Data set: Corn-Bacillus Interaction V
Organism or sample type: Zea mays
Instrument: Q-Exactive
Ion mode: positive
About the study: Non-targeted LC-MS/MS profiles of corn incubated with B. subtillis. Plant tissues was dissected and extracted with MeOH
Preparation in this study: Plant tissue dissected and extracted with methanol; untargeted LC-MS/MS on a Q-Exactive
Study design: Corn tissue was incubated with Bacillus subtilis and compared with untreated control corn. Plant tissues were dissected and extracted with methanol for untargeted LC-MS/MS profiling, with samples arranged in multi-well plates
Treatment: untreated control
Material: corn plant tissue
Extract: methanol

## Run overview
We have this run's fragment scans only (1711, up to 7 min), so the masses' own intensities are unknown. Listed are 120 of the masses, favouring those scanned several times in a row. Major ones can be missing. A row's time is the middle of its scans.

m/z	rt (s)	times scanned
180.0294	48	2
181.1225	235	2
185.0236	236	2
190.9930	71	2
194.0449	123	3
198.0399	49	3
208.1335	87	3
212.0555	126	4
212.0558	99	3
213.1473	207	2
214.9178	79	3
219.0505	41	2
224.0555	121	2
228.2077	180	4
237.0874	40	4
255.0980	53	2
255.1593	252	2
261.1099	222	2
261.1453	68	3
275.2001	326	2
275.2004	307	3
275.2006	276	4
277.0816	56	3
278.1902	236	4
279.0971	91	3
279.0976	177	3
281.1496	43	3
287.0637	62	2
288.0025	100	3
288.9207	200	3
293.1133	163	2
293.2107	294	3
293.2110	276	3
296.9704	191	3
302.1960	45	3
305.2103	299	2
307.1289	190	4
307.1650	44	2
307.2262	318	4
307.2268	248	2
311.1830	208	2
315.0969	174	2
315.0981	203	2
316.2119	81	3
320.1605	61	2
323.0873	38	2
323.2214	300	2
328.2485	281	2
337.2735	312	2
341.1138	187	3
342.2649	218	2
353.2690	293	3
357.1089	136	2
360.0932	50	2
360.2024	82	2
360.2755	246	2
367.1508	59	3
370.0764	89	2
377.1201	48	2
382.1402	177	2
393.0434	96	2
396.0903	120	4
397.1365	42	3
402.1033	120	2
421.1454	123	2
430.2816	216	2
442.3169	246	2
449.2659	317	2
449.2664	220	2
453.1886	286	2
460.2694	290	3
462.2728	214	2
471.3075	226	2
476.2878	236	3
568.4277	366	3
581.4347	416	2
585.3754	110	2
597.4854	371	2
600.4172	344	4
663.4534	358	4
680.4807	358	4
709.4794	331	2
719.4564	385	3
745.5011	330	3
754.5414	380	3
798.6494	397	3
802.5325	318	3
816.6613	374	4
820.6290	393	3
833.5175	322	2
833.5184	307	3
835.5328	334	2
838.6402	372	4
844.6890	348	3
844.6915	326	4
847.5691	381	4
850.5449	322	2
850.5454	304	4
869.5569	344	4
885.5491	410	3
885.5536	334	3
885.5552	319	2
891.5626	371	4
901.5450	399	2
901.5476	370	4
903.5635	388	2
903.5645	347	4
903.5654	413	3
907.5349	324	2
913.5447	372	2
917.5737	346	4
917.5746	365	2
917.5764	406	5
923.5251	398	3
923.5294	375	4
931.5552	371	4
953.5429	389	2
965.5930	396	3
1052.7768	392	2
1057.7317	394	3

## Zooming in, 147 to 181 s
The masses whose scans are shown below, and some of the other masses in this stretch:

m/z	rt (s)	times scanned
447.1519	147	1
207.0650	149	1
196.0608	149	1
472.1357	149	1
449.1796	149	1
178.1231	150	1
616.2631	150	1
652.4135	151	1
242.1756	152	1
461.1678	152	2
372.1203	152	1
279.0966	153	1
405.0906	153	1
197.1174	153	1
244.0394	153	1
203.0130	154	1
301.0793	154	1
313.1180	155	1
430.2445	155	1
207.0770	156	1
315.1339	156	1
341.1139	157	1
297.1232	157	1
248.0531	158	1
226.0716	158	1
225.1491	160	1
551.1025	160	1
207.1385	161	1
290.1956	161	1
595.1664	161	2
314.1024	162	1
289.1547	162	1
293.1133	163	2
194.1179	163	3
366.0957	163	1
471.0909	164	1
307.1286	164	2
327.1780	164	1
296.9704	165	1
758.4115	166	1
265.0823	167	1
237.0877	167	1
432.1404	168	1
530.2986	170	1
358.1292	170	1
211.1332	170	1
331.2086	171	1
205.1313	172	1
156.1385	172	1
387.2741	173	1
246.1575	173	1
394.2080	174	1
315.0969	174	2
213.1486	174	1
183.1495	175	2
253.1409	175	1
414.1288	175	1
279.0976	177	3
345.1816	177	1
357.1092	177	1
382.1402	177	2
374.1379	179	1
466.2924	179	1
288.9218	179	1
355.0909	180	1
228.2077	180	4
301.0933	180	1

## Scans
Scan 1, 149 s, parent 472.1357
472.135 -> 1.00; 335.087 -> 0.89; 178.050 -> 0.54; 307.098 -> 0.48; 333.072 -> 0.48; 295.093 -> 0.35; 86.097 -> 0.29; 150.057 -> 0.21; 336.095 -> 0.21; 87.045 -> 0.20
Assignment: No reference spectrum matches. No confident formula. Small ions: 87.045 C4H7O2+, 86.097 C5H12N+.

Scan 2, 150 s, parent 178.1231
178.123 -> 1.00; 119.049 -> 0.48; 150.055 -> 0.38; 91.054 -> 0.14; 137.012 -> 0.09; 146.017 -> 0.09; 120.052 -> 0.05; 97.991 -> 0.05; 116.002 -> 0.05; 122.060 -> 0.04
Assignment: Ion formula C11H16NO+; adduct and structure open.

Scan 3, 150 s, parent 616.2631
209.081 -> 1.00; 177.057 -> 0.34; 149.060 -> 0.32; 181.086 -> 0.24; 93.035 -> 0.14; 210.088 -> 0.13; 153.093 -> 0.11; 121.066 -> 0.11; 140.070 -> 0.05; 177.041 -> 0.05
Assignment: Ion formula C28H42NO14+; adduct and structure open.
Assigned peaks:
- 93.035: C6H5O+
- 121.066: C8H9O+
- 149.060: C9H9O2+
- 177.057: C13H7N+•
- 181.086: C10H13O3+
- 209.081: C11H13O4+
- 210.088: C11H14O4+•

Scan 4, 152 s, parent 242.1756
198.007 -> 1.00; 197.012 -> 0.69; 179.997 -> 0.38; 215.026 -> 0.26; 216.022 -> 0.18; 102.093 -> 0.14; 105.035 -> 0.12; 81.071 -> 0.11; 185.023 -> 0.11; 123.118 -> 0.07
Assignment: Tentative composition C13H24NO3+. Much of the strong signal is not assigned to this ion.

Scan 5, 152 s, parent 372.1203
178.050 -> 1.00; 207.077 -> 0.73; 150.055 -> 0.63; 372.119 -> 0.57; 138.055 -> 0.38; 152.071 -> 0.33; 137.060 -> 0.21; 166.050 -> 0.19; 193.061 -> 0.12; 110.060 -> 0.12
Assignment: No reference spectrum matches. Candidate ion formulas, none certain: C18H18N3O6+ 0.24.

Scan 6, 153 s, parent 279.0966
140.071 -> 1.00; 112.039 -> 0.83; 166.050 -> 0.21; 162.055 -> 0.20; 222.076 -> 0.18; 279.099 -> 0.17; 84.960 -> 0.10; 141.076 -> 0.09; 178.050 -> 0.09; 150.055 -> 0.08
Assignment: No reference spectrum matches. Candidate ion formulas, none certain: C13H15N2O5+ 0.17. Small ions: 112.039 C5H6NO2+.

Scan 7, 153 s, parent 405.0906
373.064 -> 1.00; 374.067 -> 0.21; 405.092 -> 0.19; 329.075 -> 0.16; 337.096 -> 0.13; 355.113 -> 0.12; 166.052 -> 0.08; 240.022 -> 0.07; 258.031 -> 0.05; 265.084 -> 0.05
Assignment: Formula only (level 4): C20H15F3N2O2S, [M+H]+.
Assigned peaks:
- 329.075: C17H14FN2O2S+ (loss of C3H2F2)
- 337.096: C20H12F3N2+
- 373.064: C19H12F3N2OS+ (loss of CH4O)
- 405.092: precursor

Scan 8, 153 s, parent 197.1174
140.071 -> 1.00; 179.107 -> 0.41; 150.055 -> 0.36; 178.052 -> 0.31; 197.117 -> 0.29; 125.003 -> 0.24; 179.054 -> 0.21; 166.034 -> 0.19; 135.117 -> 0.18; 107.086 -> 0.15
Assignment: Ion formula C11H17O3+; adduct and structure open. Much of the strong signal is not assigned to this ion.

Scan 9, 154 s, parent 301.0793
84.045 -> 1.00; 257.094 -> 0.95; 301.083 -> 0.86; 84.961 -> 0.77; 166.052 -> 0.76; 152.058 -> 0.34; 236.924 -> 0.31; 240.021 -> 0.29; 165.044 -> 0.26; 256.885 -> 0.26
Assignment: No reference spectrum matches. No confident formula. Small ions: 84.045 C4H6NO+.

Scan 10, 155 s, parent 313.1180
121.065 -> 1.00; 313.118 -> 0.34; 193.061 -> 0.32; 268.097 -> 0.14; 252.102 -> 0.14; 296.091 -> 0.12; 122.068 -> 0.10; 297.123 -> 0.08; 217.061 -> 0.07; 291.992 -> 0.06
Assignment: Likely formula C17H16N2O4 ([M+H]+, ion C17H17N2O4+). This scan alone may not settle the call.
Chance of each structure:
- 9% O=C1COc2cc(C(=O)NC3CCCc4occc43)ccc2N1 as [M+H]+
- 4% Miraxanthin-III, O=C(O)C1=CC(=CC=NCCc2ccc(O)cc2)CC(C(=O)O)N1 as [M+H-H2O]+
- 3% O=C(C=Cc1ccc([N+](=O)[O-])cc1)NCCc1ccc(O)cc1 as [M+H]+
- 84% not listed
Assigned peaks:
- 121.065: C8H9O+
- 193.061: C9H9N2O3+
- 217.061: C11H9N2O3+ (loss of C6H8O)
- 252.102: C16H14NO2+ (loss of CH3NO2)
- 268.097: C16H14NO3+ (loss of CH3NO)
- 296.091: C17H14NO4+ (loss of NH3)
- 313.118: precursor

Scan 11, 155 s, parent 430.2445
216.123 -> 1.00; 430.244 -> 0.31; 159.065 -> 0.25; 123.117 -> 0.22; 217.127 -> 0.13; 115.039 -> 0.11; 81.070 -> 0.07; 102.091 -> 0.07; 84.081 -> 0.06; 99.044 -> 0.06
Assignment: [M+H]+ of C21H35NO8, probably COC(=O)CCC(=O)OCCN1C(C)(C)CC(OC(=O)CCC(=O)OC)CC1(C)C.
Chance of each structure for C21H35NO8 [M+H]+:
- 78% COC(=O)CCC(=O)OCCN1C(C)(C)CC(OC(=O)CCC(=O)OC)CC1(C)C
- 22% not listed
Assigned peaks:
- 81.070: C6H9+
- 84.081: C5H10N+ tetrahydropyridinium (piperidine type)
- 99.044: C5H7O2+
- 102.091: C5H12NO+
- 115.039: C5H7O3+
- 123.117: C9H15+
- 159.065: C7H11O4+
- 216.123: C10H18NO4+
- 430.244: precursor

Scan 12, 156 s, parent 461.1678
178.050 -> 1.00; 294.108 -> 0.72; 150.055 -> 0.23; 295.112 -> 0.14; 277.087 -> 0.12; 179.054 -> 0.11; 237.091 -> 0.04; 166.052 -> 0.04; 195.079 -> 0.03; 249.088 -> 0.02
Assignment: Tentative composition C24H26N2NaO6+. Another ion of the same compound would help confirm this.
Assigned peaks:
- 150.055: C8H8NO2+
- 178.050: C9H8NO3+
- 277.087: C18H13O3+

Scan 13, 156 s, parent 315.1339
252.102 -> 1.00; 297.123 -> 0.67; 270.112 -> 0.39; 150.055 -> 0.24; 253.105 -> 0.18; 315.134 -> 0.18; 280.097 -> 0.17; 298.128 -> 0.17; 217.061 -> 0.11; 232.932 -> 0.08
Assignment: Likely formula C17H18N2O4 ([M+H]+, ion C17H19N2O4+).
Assigned peaks:
- 150.055: C8H8NO2+
- 217.061: C11H9N2O3+ (loss of C6H10O)
- 252.102: C16H14NO2+ (loss of CH5NO2)
- 270.112: C16H16NO3+ (loss of CH3NO)
- 280.097: C17H14NO3+ (loss of H2O + NH3)
- 297.123: C17H17N2O3+ (loss of H2O)
- 315.134: precursor

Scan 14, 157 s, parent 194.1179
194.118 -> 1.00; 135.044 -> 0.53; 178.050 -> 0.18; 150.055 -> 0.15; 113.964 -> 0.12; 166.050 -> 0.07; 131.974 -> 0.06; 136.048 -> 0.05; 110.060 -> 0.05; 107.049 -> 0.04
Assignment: Likely formula C11H15NO2 ([M+H]+, ion C11H16NO2+).
Assigned peaks:
- 107.049: C7H7O+ (loss of C4H9NO)
- 110.060: C6H8NO+ (loss of C5H8O)
- 135.044: C8H7O2+ (loss of C3H9N)
- 150.055: C8H8NO2+ (loss of C3H8)
- 194.118: precursor

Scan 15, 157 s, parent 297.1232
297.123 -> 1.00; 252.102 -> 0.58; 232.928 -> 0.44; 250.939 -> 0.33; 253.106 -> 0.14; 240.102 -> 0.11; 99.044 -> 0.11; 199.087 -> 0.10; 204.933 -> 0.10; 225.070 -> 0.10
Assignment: Comes out with scan 13, and together they fit one molecule, C17H18N2O4, as [M+H]+ there and [M+H-H2O]+ here. The ion is then C17H17N2O3+.

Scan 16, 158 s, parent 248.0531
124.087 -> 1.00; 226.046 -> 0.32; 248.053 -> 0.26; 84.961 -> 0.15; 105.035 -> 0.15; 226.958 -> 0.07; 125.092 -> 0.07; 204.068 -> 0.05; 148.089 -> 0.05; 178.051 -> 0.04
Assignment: Ion formula C10H11NNaO5+; adduct and structure open. Another ion of the same compound would help confirm this. Much of the strong signal is not assigned to this ion.

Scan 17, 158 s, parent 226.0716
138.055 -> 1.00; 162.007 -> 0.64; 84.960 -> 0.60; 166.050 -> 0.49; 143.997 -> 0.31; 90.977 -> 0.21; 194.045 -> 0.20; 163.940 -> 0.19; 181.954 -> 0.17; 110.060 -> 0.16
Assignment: Likely formula C10H11NO5 ([M+H]+, ion C10H12NO5+). Much of the strong signal is not assigned to this ion.

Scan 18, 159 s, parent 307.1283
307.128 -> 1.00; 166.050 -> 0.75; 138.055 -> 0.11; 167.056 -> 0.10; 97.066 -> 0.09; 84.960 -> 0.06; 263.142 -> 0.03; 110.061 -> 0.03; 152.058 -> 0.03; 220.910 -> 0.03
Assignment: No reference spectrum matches. Candidate ion formulas, none certain: C15H19N2O5+ 0.48. Small ions: 97.066 C6H9O+.

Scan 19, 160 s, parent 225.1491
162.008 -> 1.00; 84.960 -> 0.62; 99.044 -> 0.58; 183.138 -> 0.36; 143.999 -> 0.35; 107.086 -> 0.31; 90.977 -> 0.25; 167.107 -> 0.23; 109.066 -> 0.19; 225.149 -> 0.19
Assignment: Ion formula C13H21O3+; adduct and structure open. This scan alone may not settle the call. Much of the strong signal is not assigned to this ion.

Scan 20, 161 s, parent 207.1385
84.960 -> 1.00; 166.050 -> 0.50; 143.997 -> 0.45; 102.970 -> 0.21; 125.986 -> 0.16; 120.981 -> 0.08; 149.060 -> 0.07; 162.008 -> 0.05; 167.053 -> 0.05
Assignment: Ion formula C13H19O2+; adduct and structure open. This scan alone may not settle the call. Much of the strong signal is not assigned to this ion.

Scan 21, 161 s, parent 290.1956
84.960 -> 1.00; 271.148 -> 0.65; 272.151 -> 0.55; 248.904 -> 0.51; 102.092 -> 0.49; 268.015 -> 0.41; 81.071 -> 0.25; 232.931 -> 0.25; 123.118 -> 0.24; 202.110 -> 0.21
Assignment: Tentative composition C14H28NO5+. This scan alone may not settle the call.

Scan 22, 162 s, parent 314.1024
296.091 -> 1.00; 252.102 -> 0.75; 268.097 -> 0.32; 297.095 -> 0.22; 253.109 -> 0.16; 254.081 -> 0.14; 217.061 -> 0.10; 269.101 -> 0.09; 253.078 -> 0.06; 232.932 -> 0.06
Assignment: Likely formula C17H15NO5 ([M+H]+, ion C17H16NO5+).
Assigned peaks:
- 252.102: C16H14NO2+ (loss of CH2O3)
- 253.109: C16H15NO2+•
- 254.081: C15H12NO3+ (loss of C2H4O2)
- 268.097: C16H14NO3+ (loss of CH2O2)
- 296.091: C17H14NO4+ (loss of H2O)

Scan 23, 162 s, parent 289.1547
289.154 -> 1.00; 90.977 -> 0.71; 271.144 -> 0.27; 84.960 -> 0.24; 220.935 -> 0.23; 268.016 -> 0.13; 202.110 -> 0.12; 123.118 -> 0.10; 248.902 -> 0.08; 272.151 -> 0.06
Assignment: Tentative composition C16H21N2O3+.

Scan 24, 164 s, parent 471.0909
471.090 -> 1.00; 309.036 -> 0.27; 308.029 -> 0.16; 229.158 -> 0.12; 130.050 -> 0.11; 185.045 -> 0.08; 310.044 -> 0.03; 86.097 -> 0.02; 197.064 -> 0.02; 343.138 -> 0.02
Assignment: [M+Na]+ of C21H20O11; a weak lead is Kaempferol-3-O-glucoside, O=c1c(OC2OC(CO)C(O)C(O)C2O)c(-c2ccc(O)cc2)oc2cc(O)cc(O)c12 or something close to it.
Assigned peaks:
- 185.045: C8H9O5+
- 308.029: C15H9NaO6+•
- 309.036: C15H10NaO6+
- 310.044: C15H11NaO6+•
- 471.090: precursor

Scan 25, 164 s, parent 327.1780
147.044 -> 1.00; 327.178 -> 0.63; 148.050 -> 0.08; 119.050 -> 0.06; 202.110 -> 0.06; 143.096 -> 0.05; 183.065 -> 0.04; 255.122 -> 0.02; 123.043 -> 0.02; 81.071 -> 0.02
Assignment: Tentative composition C15H28NaO6+. Another ion of the same compound would help confirm this.
Assigned peaks:
- 147.044: C9H7O2+
- 327.178: precursor

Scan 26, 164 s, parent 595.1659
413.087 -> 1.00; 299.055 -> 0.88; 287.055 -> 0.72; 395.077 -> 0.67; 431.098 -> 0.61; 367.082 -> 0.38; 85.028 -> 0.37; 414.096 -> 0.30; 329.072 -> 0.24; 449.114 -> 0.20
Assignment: Ion formula C27H31O15+; adduct and structure open.
Assigned peaks:
- 85.028: C4H5O2+
- 287.055: C15H11O6+
- 299.055: C16H11O6+
- 329.072: C10H17O12+
- 367.082: C20H15O7+
- 413.087: C21H17O9+
- 414.096: C21H18O9+•
- 431.098: C21H19O10+

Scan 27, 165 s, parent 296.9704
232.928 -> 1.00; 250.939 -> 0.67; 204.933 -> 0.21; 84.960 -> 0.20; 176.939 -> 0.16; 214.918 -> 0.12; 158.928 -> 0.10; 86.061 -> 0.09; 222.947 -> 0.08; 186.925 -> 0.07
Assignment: Reads as inorganic or metal-containing ion.

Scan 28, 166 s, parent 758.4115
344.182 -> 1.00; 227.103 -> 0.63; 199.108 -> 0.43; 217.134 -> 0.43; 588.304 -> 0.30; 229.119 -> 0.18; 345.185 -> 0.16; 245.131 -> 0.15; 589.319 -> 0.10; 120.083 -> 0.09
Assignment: Likely formula C37H55N7O10 ([M+H]+, ion C37H56N7O10+).
Chance of each structure for C37H55N7O10 [M+H]+:
- 15% CC(NC(=O)C(N)C(C)C)C(=O)N1CCCC1C(=O)NC(Cc1ccccc1)C(=O)N1CCCC1C(=O)NC(CCC(=O)O)C(=O)NC(C(=O)O)C(C)C (in silico)
- 85% not listed
Assigned peaks:
- 199.108: C9H15N2O3+
- 217.134: C13H17N2O+
- 245.131: C19H17+

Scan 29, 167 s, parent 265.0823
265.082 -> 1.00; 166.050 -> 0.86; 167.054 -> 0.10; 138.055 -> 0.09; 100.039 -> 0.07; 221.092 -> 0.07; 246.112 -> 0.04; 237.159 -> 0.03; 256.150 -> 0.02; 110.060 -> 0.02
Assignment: Likely formula C12H12N2O5 ([M+H]+, ion C12H13N2O5+).
Assigned peaks:
- 100.039: C4H6NO2+
- 138.055: C7H8NO2+
- 166.050: C8H8NO3+ (loss of C4H5NO2)
- 221.092: C11H13N2O3+ (loss of CO2)
- 265.082: precursor

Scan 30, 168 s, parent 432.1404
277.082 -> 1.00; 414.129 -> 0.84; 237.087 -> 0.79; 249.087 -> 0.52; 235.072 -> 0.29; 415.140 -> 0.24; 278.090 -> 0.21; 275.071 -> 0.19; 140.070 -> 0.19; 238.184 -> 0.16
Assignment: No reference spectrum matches. Candidate ion formulas, none certain: C20H22N3O8+ 0.76. The first would be C20H21N3O8 as [M+H]+. Assuming C20H22N3O8+: fragment formulas: 414.129 C20H20N3O7+, 277.082 C13H13N2O5+, 275.071 C18H11O3+, 249.087 C12H13N2O4+, 237.087 C11H13N2O4+, 235.072 C11H11N2O4+, 140.070 C7H10NO2+. Losses from the precursor: H2O to 414.129.

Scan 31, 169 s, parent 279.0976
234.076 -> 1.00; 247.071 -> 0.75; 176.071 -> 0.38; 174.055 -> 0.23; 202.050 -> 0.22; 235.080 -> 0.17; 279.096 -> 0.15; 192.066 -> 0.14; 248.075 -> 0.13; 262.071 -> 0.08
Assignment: Ion formula C13H15N2O5+; adduct and structure open.
Assigned peaks:
- 174.055: C10H8NO2+
- 176.071: C10H10NO2+
- 192.066: C10H10NO3+ (loss of C3H5NO2)
- 202.050: C11H8NO3+ (loss of C2H7NO2)
- 234.076: C12H12NO4+ (loss of CH3NO)
- 247.071: C12H11N2O4+ (loss of CH4O)
- 262.071: C13H12NO5+ (loss of NH3)
- 279.096: precursor

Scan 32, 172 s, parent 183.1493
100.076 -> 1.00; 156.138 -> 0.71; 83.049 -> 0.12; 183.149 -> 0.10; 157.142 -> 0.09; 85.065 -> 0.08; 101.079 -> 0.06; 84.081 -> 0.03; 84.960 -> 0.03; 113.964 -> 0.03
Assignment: Likely formula C10H18N2O ([M+H]+, ion C10H19N2O+).
Assigned peaks:
- 83.049: C5H7O+
- 85.065: C5H9O+ (loss of C5H10N2)
- 100.076: C5H10NO+ (loss of C5H9N)
- 156.138: C9H18NO+ (loss of HCN)
- 183.149: precursor

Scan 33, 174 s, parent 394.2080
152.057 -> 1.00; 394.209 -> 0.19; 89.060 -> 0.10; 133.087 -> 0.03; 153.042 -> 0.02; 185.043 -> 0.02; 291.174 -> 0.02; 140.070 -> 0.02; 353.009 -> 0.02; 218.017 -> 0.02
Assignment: Likely formula C18H27N5O5 ([M+H]+, ion C18H28N5O5+).
Chance of each structure for C18H27N5O5 [M+H]+:
- 15% CCCCCCCC(=O)Nc1nc2c(ncn2C2CC(O)C(CO)O2)c(=O)[nH]1 (in silico)
- 4% CCCCCCCC(=O)C1(n2cnc3c(=O)[nH]c(N)nc32)CC(O)C(CO)O1
- 4% Nc1nc2c(ncn2CCC(CO)(CO)COC(=O)C2CCCCC2)c(=O)[nH]1
- 77% not listed
Assigned peaks:
- 152.057: C5H6N5O+
- 394.209: precursor

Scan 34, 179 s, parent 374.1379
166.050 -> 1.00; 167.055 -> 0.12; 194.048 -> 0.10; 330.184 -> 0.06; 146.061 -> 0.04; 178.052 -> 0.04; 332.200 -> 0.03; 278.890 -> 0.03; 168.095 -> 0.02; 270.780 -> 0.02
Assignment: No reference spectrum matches. No confident formula.

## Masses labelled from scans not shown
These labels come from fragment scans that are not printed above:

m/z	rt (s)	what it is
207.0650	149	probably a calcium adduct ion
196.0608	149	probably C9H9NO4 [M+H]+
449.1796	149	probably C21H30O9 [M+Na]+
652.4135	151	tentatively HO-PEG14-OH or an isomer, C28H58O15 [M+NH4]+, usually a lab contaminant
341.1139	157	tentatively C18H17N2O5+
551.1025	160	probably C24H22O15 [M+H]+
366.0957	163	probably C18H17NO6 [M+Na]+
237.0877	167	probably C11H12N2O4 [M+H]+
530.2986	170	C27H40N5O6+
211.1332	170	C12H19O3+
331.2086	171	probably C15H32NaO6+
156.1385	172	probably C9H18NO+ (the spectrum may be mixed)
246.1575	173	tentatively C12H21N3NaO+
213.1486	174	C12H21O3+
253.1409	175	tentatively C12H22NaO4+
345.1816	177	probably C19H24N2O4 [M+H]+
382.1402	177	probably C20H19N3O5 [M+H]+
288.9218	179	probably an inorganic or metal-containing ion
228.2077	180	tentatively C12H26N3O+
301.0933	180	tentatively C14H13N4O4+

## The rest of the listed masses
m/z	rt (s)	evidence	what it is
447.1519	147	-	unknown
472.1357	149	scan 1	unknown
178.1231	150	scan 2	probably C11H16NO+
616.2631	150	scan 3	C28H42NO14+
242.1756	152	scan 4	tentatively C13H24NO3+ (the spectrum may be mixed)
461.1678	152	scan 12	tentatively C24H26N2NaO6+
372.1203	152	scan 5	unknown
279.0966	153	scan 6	unknown
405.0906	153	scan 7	probably C20H15F3N2O2S [M+H]+
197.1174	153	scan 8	probably C11H17O3+ (the spectrum may be mixed)
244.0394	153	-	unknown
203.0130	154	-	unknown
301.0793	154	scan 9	unknown
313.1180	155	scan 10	probably C17H16N2O4 [M+H]+
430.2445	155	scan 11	likely COC(=O)CCC(=O)OCCN1C(C)(C)CC(OC(=O)CCC(=O)OC)CC1(C)C, C21H35NO8 [M+H]+, usually a lab contaminant
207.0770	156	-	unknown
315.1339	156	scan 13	probably C17H18N2O4 [M+H]+
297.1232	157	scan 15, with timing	probably [M+H-H2O]+ of the molecule that gives 315.1339 (C17H18N2O4)
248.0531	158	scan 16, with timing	probably [M+Na]+ of the molecule that gives 226.0716 (C10H11NO5)
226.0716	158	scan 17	probably C10H11NO5 [M+H]+ (the spectrum may be mixed)
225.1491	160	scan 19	probably C13H21O3+ (the spectrum may be mixed)
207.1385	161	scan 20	probably C13H19O2+ (the spectrum may be mixed)
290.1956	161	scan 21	tentatively C14H28NO5+
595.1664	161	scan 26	C27H31O15+
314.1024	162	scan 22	probably C17H15NO5 [M+H]+
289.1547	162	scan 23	tentatively C16H21N2O3+
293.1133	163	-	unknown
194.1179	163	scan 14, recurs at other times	probably C11H15NO2 [M+H]+ (perhaps background, or a peak's tail)
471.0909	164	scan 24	tentatively Kaempferol-3-O-glucoside or an isomer, C21H20O11 [M+Na]+
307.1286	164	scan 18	unknown
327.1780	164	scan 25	tentatively C15H28NaO6+
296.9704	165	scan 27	probably an inorganic or metal-containing ion
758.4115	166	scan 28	probably C37H55N7O10 [M+H]+
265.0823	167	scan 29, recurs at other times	probably C12H12N2O5 [M+H]+ (perhaps background, or a peak's tail)
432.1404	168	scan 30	unknown
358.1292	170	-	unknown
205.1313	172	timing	probably [M+Na]+ of the molecule that gives 183.1495 (C10H18N2O)
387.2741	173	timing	probably [2M+Na]+ of the molecule that gives 183.1495 (C10H18N2O)
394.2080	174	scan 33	probably C18H27N5O5 [M+H]+
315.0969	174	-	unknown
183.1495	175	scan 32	probably C10H18N2O [M+H]+
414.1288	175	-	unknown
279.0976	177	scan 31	C13H15N2O5+
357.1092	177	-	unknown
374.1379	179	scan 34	unknown
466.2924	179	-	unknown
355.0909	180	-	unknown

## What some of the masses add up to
- At 156 s, 2 masses probably come from one molecule, C17H18N2O4: 315.1339 [M+H]+ and 297.1232 [M+H-H2O]+.
- At 158 s, 2 masses probably come from one molecule, C10H11NO5: 226.0716 [M+H]+ and 248.0531 [M+Na]+.
- At 175 s, 3 masses probably come from one molecule, C10H18N2O: 183.1495 [M+H]+, 205.1313 [M+Na]+ and 387.2741 [2M+Na]+.